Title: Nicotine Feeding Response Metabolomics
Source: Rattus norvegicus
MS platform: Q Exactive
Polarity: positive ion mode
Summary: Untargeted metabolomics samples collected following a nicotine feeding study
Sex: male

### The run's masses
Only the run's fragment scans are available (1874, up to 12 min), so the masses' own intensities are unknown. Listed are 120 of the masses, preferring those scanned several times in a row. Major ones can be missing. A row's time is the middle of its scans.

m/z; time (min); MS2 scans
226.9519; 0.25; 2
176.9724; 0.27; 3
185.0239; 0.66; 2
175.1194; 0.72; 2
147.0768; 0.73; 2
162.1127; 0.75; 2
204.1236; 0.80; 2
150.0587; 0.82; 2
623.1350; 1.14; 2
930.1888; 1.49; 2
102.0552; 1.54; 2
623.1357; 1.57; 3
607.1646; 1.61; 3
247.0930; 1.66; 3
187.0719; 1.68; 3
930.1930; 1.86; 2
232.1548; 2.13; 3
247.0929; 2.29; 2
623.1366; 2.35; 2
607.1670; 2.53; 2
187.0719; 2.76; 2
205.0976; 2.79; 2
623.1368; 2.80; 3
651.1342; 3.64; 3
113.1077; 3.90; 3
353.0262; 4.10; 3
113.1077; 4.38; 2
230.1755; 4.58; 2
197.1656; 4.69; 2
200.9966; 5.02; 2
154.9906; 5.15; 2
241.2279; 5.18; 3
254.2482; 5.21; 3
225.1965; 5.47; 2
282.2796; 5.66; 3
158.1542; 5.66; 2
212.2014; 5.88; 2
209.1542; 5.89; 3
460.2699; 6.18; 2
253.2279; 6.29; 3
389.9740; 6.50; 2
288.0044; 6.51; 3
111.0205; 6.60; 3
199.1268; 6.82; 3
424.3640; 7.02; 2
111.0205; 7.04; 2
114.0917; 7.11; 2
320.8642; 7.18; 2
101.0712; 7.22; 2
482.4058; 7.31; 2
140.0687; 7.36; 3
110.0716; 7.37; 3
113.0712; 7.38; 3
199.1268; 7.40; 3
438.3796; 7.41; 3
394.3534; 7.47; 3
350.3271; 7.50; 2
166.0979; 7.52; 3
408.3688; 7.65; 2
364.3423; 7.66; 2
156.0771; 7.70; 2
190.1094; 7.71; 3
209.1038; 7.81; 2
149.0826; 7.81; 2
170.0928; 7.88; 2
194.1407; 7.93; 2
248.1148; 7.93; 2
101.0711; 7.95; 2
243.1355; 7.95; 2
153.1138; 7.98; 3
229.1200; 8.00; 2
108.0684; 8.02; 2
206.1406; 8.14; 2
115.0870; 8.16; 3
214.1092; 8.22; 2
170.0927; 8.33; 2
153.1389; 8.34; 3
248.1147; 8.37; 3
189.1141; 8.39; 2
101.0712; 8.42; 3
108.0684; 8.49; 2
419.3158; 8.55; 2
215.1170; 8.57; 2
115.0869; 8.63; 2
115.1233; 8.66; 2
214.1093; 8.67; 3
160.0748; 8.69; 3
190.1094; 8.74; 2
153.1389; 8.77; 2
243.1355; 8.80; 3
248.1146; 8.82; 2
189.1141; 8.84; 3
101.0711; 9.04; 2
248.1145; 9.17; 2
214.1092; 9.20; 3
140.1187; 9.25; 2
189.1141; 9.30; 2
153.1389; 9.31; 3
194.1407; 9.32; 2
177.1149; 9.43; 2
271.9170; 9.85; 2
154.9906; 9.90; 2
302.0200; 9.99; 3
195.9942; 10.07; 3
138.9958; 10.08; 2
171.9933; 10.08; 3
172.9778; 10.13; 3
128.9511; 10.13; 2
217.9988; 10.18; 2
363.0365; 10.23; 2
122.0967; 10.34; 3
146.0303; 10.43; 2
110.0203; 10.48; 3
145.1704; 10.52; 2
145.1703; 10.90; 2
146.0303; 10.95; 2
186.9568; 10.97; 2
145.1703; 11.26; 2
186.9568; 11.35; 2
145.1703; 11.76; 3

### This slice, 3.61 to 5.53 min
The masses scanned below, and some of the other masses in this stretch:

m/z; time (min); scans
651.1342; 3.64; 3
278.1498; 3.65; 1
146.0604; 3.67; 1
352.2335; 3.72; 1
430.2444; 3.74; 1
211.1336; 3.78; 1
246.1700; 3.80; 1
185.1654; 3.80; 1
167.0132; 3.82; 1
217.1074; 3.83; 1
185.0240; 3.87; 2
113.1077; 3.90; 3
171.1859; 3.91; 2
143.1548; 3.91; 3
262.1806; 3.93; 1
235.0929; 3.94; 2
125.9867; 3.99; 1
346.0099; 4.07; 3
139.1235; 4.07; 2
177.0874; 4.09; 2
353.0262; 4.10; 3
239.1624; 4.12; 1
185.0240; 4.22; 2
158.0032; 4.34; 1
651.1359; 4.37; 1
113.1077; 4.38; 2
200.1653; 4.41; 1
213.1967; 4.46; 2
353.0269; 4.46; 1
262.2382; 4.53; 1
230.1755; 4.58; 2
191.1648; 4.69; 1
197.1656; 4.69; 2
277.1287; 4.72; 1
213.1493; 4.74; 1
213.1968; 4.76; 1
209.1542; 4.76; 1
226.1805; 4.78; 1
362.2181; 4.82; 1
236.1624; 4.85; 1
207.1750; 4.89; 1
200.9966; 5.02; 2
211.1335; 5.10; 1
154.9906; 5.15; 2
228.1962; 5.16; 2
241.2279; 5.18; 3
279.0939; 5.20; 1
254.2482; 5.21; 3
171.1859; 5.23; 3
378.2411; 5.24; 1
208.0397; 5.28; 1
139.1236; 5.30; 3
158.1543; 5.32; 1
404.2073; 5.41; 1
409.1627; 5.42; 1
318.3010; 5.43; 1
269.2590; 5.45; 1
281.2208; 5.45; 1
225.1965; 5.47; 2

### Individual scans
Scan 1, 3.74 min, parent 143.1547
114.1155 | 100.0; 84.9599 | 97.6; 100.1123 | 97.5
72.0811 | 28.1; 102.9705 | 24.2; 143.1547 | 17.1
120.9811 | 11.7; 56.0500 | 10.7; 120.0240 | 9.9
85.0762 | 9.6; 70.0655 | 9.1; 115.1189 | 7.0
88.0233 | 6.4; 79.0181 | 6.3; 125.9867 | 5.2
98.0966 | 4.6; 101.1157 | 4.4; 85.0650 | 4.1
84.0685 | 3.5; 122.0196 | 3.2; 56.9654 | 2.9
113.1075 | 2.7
Ion C8H19N2+, likely [M+H]+ of C8H18N2; structure open.
Peaks:
m/z 143.1547 C8H19N2+ precursor
m/z 100.1123 C6H14N+
m/z 98.0966 C6H12N+
m/z 85.0762 C4H9N2+
m/z 72.0811 C4H10N+
m/z 70.0655 C4H8N+
m/z 56.0500 C3H6N+

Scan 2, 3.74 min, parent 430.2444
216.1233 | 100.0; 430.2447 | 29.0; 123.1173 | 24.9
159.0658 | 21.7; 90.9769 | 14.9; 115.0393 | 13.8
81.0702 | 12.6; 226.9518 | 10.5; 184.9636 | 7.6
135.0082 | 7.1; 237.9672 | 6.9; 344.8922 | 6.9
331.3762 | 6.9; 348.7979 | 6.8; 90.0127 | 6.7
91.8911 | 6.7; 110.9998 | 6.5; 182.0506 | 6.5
Tentative composition C21H36NO8+.
Peaks:
m/z 430.2447 C21H36NO8+ precursor
m/z 216.1233 C10H18NO4+
m/z 159.0658 C7H11O4+
m/z 123.1173 C9H15+
m/z 115.0393 C5H7O3+
m/z 81.0702 C6H9+

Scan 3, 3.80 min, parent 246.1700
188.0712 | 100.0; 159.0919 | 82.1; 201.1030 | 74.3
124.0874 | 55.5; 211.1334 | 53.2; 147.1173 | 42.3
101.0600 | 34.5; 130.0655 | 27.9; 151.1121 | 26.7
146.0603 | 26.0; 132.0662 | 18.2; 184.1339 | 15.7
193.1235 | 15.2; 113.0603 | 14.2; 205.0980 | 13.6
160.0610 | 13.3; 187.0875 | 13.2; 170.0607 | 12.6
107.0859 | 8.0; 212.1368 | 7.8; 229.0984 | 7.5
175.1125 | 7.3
Tentative composition C12H24NO4+. Some main peaks are unassigned, so the spectrum may be mixed.

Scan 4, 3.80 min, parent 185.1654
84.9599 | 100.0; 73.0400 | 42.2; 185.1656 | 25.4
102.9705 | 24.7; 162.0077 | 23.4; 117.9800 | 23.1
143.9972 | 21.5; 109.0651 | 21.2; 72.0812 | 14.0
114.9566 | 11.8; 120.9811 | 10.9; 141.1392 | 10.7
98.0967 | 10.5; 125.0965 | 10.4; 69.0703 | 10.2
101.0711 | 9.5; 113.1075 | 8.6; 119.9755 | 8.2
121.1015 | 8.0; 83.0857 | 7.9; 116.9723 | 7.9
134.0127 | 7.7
Tentative composition C10H21N2O+. The call may need more than this one scan. Some main peaks are unassigned, so the spectrum may be mixed.

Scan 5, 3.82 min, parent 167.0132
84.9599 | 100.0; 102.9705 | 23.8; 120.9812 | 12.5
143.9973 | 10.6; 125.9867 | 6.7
Reads as inorganic or metal-containing ion.

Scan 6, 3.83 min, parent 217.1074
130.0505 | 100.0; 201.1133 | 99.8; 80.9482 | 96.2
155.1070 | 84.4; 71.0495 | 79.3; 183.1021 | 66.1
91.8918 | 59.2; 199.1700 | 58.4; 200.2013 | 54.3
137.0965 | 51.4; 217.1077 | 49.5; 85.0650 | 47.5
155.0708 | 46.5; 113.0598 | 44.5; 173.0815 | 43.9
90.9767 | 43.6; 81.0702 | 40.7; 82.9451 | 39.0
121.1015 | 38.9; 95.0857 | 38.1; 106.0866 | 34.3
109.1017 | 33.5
Tentative composition C10H17O5+. This scan alone may not settle the call.

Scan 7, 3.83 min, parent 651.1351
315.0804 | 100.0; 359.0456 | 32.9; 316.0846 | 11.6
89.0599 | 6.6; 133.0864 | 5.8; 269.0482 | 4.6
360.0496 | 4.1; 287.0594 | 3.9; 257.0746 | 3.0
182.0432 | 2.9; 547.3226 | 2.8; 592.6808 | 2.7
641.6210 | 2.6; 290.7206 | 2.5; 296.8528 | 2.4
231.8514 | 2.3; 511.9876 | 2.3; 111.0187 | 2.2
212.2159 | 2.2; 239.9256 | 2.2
By mass alone: 133.0864 C6H13O3+, 89.0599 C4H9O2+.

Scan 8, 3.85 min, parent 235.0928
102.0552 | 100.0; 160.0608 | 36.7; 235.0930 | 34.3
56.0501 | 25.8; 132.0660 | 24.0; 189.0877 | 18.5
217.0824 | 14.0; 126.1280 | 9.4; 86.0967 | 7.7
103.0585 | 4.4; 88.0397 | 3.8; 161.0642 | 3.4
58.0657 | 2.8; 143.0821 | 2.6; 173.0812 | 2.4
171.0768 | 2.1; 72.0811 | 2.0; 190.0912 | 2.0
Likely Ethylenediaminetriacetic acid, O=C(O)CNCCN(CC(=O)O)CC(=O)O (C8H14N2O6, [M+H]+). Likely class: Carboxylic acids and derivatives.
Peaks:
m/z 235.0930 C8H15N2O6+ precursor
m/z 217.0824 C8H13N2O5+
m/z 189.0877 C7H13N2O4+
m/z 160.0608 C6H10NO4+ from *CCN(CC(=O)O)CC(=O)O
m/z 132.0660 C5H10NO3+
m/z 102.0552 C4H8NO2+ from *CCNCC(=O)O
m/z 86.0967 C5H12N+
m/z 56.0501 C3H6N+
Structure candidates for C8H14N2O6 [M+H]+, most likely first:
Ethylenediaminetriacetic acid, O=C(O)CNCCN(CC(=O)O)CC(=O)O 0.70
something else 0.30

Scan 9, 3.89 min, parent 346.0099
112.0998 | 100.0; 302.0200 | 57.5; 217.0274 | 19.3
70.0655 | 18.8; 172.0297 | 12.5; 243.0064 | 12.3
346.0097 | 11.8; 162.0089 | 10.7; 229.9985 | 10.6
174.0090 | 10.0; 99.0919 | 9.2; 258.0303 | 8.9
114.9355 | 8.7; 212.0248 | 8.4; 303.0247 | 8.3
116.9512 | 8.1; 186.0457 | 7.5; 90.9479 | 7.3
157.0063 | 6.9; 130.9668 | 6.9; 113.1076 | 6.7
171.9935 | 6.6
Precursor loses CO2 to 302.0200. By mass alone: 113.1076 C6H13N2+, 99.0919 C5H11N2+, 70.0655 C4H8N+. Commonly read as 70.0655 (proline immonium), though other structures fit.

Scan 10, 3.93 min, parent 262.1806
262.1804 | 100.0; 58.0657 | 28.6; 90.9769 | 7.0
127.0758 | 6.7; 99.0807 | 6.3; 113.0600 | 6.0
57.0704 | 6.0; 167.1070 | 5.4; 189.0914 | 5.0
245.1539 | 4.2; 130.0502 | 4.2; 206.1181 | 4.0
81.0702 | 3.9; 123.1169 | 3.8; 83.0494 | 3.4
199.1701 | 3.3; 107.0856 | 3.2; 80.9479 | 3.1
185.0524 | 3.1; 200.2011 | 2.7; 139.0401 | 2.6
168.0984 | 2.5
Ion C16H24NO2+, likely [M+H]+ of C16H23NO2; structure open. This scan alone may not settle the call.
Peaks:
m/z 262.1804 C16H24NO2+ precursor
m/z 245.1539 C16H21O2+
m/z 206.1181 C12H16NO2+
m/z 189.0914 C12H13O2+
m/z 167.1070 C10H15O2+
m/z 127.0758 C7H11O2+
m/z 123.1169 C9H15+
m/z 113.0600 C6H9O2+
m/z 107.0856 C8H11+
m/z 99.0807 C6H11O+
m/z 83.0494 C5H7O+
m/z 81.0702 C6H9+
m/z 58.0657 C3H8N+
m/z 57.0704 C4H9+

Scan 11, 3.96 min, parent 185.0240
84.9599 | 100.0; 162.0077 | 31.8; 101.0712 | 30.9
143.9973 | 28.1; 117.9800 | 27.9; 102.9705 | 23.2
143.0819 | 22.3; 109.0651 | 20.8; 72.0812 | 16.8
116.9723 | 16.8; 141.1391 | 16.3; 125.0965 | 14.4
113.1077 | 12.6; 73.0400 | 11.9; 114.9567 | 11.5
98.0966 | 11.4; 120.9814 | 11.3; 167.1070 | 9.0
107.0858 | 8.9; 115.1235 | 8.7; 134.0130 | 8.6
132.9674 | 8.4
Reads as inorganic or metal-containing ion. This scan alone may not settle the call.

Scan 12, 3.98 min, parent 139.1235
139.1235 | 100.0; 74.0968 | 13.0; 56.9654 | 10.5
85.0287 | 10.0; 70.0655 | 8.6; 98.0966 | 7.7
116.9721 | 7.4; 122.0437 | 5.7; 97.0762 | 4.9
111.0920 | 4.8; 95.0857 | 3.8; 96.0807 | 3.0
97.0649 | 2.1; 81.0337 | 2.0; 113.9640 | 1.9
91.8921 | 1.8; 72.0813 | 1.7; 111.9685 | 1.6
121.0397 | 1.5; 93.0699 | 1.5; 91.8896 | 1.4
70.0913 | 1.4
Tentative composition C8H15N2+. The call may need more than this one scan.

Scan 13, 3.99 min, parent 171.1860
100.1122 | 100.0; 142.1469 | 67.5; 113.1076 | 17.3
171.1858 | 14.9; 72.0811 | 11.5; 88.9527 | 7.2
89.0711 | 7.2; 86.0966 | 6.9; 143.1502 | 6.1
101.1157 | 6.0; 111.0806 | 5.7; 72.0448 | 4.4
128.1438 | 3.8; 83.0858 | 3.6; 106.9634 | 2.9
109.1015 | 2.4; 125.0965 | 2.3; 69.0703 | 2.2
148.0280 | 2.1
Ion C10H23N2+, likely [M+H]+ of C10H22N2; structure open.
Peaks:
m/z 171.1858 C10H23N2+ precursor
m/z 113.1076 C6H13N2+
m/z 100.1122 C6H14N+
m/z 86.0966 C5H12N+
m/z 72.0811 C4H10N+
Structure candidates for C10H22N2 [M+H]+, most likely first:
N,N,N',N'-tetraethylethene-1,2-diamine, CCN(C=CN(CC)CC)CC 0.15
something else 0.85

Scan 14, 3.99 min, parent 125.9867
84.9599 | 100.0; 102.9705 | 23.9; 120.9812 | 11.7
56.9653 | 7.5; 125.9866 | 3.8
Likely calcium adduct ion: CaC3H4NO2+.

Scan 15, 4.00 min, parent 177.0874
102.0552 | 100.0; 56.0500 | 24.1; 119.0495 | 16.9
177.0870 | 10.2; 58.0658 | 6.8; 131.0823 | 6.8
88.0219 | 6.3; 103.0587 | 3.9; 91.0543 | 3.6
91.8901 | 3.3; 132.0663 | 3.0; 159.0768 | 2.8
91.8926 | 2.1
Likely Ethylenediaminediacetic acid, O=C(O)CNCCNCC(=O)O (C6H12N2O4, [M+H]+).
Peaks:
m/z 177.0870 C6H13N2O4+ precursor
m/z 131.0823 C5H11N2O2+
m/z 102.0552 C4H8NO2+ from *CCNCC(=O)O
m/z 58.0658 C3H8N+
m/z 56.0500 C3H6N+
Structure candidates for C6H12N2O4 [M+H]+, most likely first:
Ethylenediaminediacetic acid, O=C(O)CNCCNCC(=O)O 0.72
2-[2-aminoethyl(carboxymethyl)amino]acetic acid, NCCN(CC(=O)O)CC(=O)O 0.11
something else 0.17

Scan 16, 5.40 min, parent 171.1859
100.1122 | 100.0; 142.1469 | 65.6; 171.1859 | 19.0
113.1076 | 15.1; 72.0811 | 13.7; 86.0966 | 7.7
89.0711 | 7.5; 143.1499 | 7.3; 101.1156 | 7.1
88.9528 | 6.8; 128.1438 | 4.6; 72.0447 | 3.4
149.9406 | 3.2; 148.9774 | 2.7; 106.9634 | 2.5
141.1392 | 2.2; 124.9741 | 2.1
Ion C10H23N2+, likely [M+H]+ of C10H22N2; structure open.
Peaks:
m/z 171.1859 C10H23N2+ precursor
m/z 128.1438 C8H18N+
m/z 113.1076 C6H13N2+
m/z 100.1122 C6H14N+
m/z 86.0966 C5H12N+
m/z 72.0811 C4H10N+
Structure candidates for C10H22N2 [M+H]+, most likely first:
N,N,N',N'-tetraethylethene-1,2-diamine, CCN(C=CN(CC)CC)CC 0.16
something else 0.84

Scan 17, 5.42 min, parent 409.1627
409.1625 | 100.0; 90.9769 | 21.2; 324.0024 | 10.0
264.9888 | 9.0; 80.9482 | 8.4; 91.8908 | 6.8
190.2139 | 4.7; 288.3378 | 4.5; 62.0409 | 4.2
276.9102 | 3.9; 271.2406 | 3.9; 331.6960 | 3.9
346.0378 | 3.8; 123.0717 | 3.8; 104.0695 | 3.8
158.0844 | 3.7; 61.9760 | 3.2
Tentative composition C22H26NaO6+. This scan alone may not settle the call.

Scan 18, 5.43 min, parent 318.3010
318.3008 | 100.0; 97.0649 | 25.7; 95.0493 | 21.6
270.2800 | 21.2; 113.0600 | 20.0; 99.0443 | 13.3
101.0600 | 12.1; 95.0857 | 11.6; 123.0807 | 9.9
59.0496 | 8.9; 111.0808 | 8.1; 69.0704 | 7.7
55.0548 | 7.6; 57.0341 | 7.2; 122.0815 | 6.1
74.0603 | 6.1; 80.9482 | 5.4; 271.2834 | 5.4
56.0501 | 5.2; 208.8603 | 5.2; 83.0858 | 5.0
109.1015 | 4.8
Tentative composition C18H40NO3+.
Peaks:
m/z 318.3008 C18H40NO3+ precursor
m/z 270.2800 C17H36NO+
m/z 123.0807 C8H11O+
m/z 122.0815 C4H12NO3+
m/z 113.0600 C6H9O2+
m/z 111.0808 C7H11O+
m/z 109.1015 C8H13+
m/z 101.0600 C5H9O2+
m/z 99.0443 C5H7O2+
m/z 97.0649 C6H9O+
m/z 95.0857 C7H11+
m/z 95.0493 C6H7O+
m/z 83.0858 C6H11+
m/z 74.0603 C3H8NO+
m/z 69.0704 C5H9+
m/z 59.0496 C3H7O+
m/z 57.0341 C3H5O+
m/z 56.0501 C3H6N+
m/z 55.0548 C4H7+

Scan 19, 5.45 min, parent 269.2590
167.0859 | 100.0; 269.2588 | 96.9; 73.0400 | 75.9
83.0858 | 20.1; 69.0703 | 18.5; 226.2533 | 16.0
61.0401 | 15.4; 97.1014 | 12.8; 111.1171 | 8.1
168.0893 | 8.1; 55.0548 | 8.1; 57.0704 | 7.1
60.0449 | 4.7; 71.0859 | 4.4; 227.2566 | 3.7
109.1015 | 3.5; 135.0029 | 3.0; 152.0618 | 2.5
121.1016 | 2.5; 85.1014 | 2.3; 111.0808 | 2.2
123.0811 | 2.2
Tentative composition C16H33N2O+. This scan alone may not settle the call.
Peaks:
m/z 269.2588 C16H33N2O+ precursor
m/z 226.2533 C15H32N+
m/z 111.1171 C8H15+
m/z 97.1014 C7H13+
m/z 83.0858 C6H11+
m/z 73.0400 C2H5N2O+
m/z 71.0859 C5H11+
m/z 69.0703 C5H9+
m/z 60.0449 C2H6NO+
m/z 57.0704 C4H9+
m/z 55.0548 C4H7+

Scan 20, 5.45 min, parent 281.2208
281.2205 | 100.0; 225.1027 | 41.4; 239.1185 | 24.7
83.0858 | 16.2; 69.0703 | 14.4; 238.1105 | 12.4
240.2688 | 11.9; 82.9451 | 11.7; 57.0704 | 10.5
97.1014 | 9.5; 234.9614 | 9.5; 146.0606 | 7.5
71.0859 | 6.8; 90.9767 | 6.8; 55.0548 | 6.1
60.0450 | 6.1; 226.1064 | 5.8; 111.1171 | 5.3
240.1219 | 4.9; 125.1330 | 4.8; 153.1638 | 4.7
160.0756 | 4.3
By mass alone: 153.1638 C11H21+, 125.1330 C9H17+, 111.1171 C8H15+, 97.1014 C7H13+, 83.0858 C6H11+, 71.0859 C5H11+, 69.0703 C5H9+, 60.0450 C2H6NO+, 57.0704 C4H9+, 55.0548 C4H7+.

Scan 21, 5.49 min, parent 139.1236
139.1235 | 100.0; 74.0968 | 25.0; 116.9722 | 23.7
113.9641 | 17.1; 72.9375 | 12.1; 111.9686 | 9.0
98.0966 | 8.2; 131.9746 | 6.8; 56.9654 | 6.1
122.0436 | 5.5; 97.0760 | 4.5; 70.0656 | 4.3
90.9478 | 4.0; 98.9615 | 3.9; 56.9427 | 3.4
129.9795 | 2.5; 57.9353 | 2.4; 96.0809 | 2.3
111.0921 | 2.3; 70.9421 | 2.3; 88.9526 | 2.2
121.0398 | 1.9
Tentative composition C8H15N2+. The call may need more than this one scan.

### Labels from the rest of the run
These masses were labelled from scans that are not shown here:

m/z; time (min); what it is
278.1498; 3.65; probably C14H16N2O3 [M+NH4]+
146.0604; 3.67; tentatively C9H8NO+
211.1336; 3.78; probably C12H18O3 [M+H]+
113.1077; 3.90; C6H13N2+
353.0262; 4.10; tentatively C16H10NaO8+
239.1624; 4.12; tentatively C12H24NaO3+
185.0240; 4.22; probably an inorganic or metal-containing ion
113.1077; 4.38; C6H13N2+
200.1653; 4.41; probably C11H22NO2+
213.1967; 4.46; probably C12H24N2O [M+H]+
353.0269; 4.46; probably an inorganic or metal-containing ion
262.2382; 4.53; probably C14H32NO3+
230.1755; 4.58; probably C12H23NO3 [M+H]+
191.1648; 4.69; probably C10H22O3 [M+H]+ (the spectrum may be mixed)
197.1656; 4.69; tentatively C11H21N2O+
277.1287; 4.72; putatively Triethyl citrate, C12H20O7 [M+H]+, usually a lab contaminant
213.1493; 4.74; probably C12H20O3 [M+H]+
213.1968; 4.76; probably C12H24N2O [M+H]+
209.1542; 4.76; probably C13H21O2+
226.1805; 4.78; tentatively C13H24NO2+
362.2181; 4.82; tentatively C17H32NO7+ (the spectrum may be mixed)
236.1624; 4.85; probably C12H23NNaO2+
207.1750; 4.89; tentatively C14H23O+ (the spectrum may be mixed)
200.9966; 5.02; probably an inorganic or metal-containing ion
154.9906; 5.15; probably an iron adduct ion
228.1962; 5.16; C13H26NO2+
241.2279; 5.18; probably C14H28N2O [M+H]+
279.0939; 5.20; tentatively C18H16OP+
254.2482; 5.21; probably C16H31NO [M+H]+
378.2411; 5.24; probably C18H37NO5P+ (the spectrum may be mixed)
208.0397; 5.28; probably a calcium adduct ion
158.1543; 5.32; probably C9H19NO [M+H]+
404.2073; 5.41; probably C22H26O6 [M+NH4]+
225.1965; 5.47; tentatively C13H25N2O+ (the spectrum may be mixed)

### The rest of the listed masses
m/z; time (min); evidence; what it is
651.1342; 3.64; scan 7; no label
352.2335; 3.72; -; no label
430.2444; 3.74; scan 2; tentatively C21H36NO8+
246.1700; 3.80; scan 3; tentatively C12H24NO4+ (the spectrum may be mixed)
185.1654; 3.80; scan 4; tentatively C10H21N2O+ (the spectrum may be mixed)
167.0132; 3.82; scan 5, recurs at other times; probably an inorganic or metal-containing ion (perhaps background, or a peak's tail)
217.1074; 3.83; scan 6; tentatively C10H17O5+
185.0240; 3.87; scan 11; probably an inorganic or metal-containing ion
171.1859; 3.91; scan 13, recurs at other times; probably C10H22N2 [M+H]+ (perhaps background, or a peak's tail)
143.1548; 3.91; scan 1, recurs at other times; probably C8H18N2 [M+H]+ (perhaps background, or a peak's tail)
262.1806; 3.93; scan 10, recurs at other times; probably C16H23NO2 [M+H]+ (perhaps background, or a peak's tail)
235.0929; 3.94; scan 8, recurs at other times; likely Ethylenediaminetriacetic acid, C8H14N2O6 [M+H]+ (perhaps background, or a peak's tail)
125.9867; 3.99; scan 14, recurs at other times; probably a calcium adduct ion (perhaps background, or a peak's tail)
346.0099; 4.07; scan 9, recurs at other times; no label (perhaps background, or a peak's tail)
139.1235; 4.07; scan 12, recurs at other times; tentatively C8H15N2+ (perhaps background, or a peak's tail)
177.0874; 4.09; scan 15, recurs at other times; likely Ethylenediaminediacetic acid, C6H12N2O4 [M+H]+ (perhaps background, or a peak's tail)
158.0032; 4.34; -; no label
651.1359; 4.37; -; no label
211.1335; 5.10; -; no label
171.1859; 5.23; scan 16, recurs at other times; probably C10H22N2 [M+H]+ (perhaps background, or a peak's tail)
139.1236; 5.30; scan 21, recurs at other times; tentatively C8H15N2+ (perhaps background, or a peak's tail)
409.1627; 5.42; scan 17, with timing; probably [M+Na]+ of the molecule that gives 404.2073 (C22H26O6)
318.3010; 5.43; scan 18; tentatively C18H40NO3+
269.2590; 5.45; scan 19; tentatively C16H33N2O+
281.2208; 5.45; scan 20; no label

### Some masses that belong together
- At 5.41 min, 2 masses probably come from one molecule, C22H26O6: 404.2073 [M+NH4]+ and 409.1627 [M+Na]+.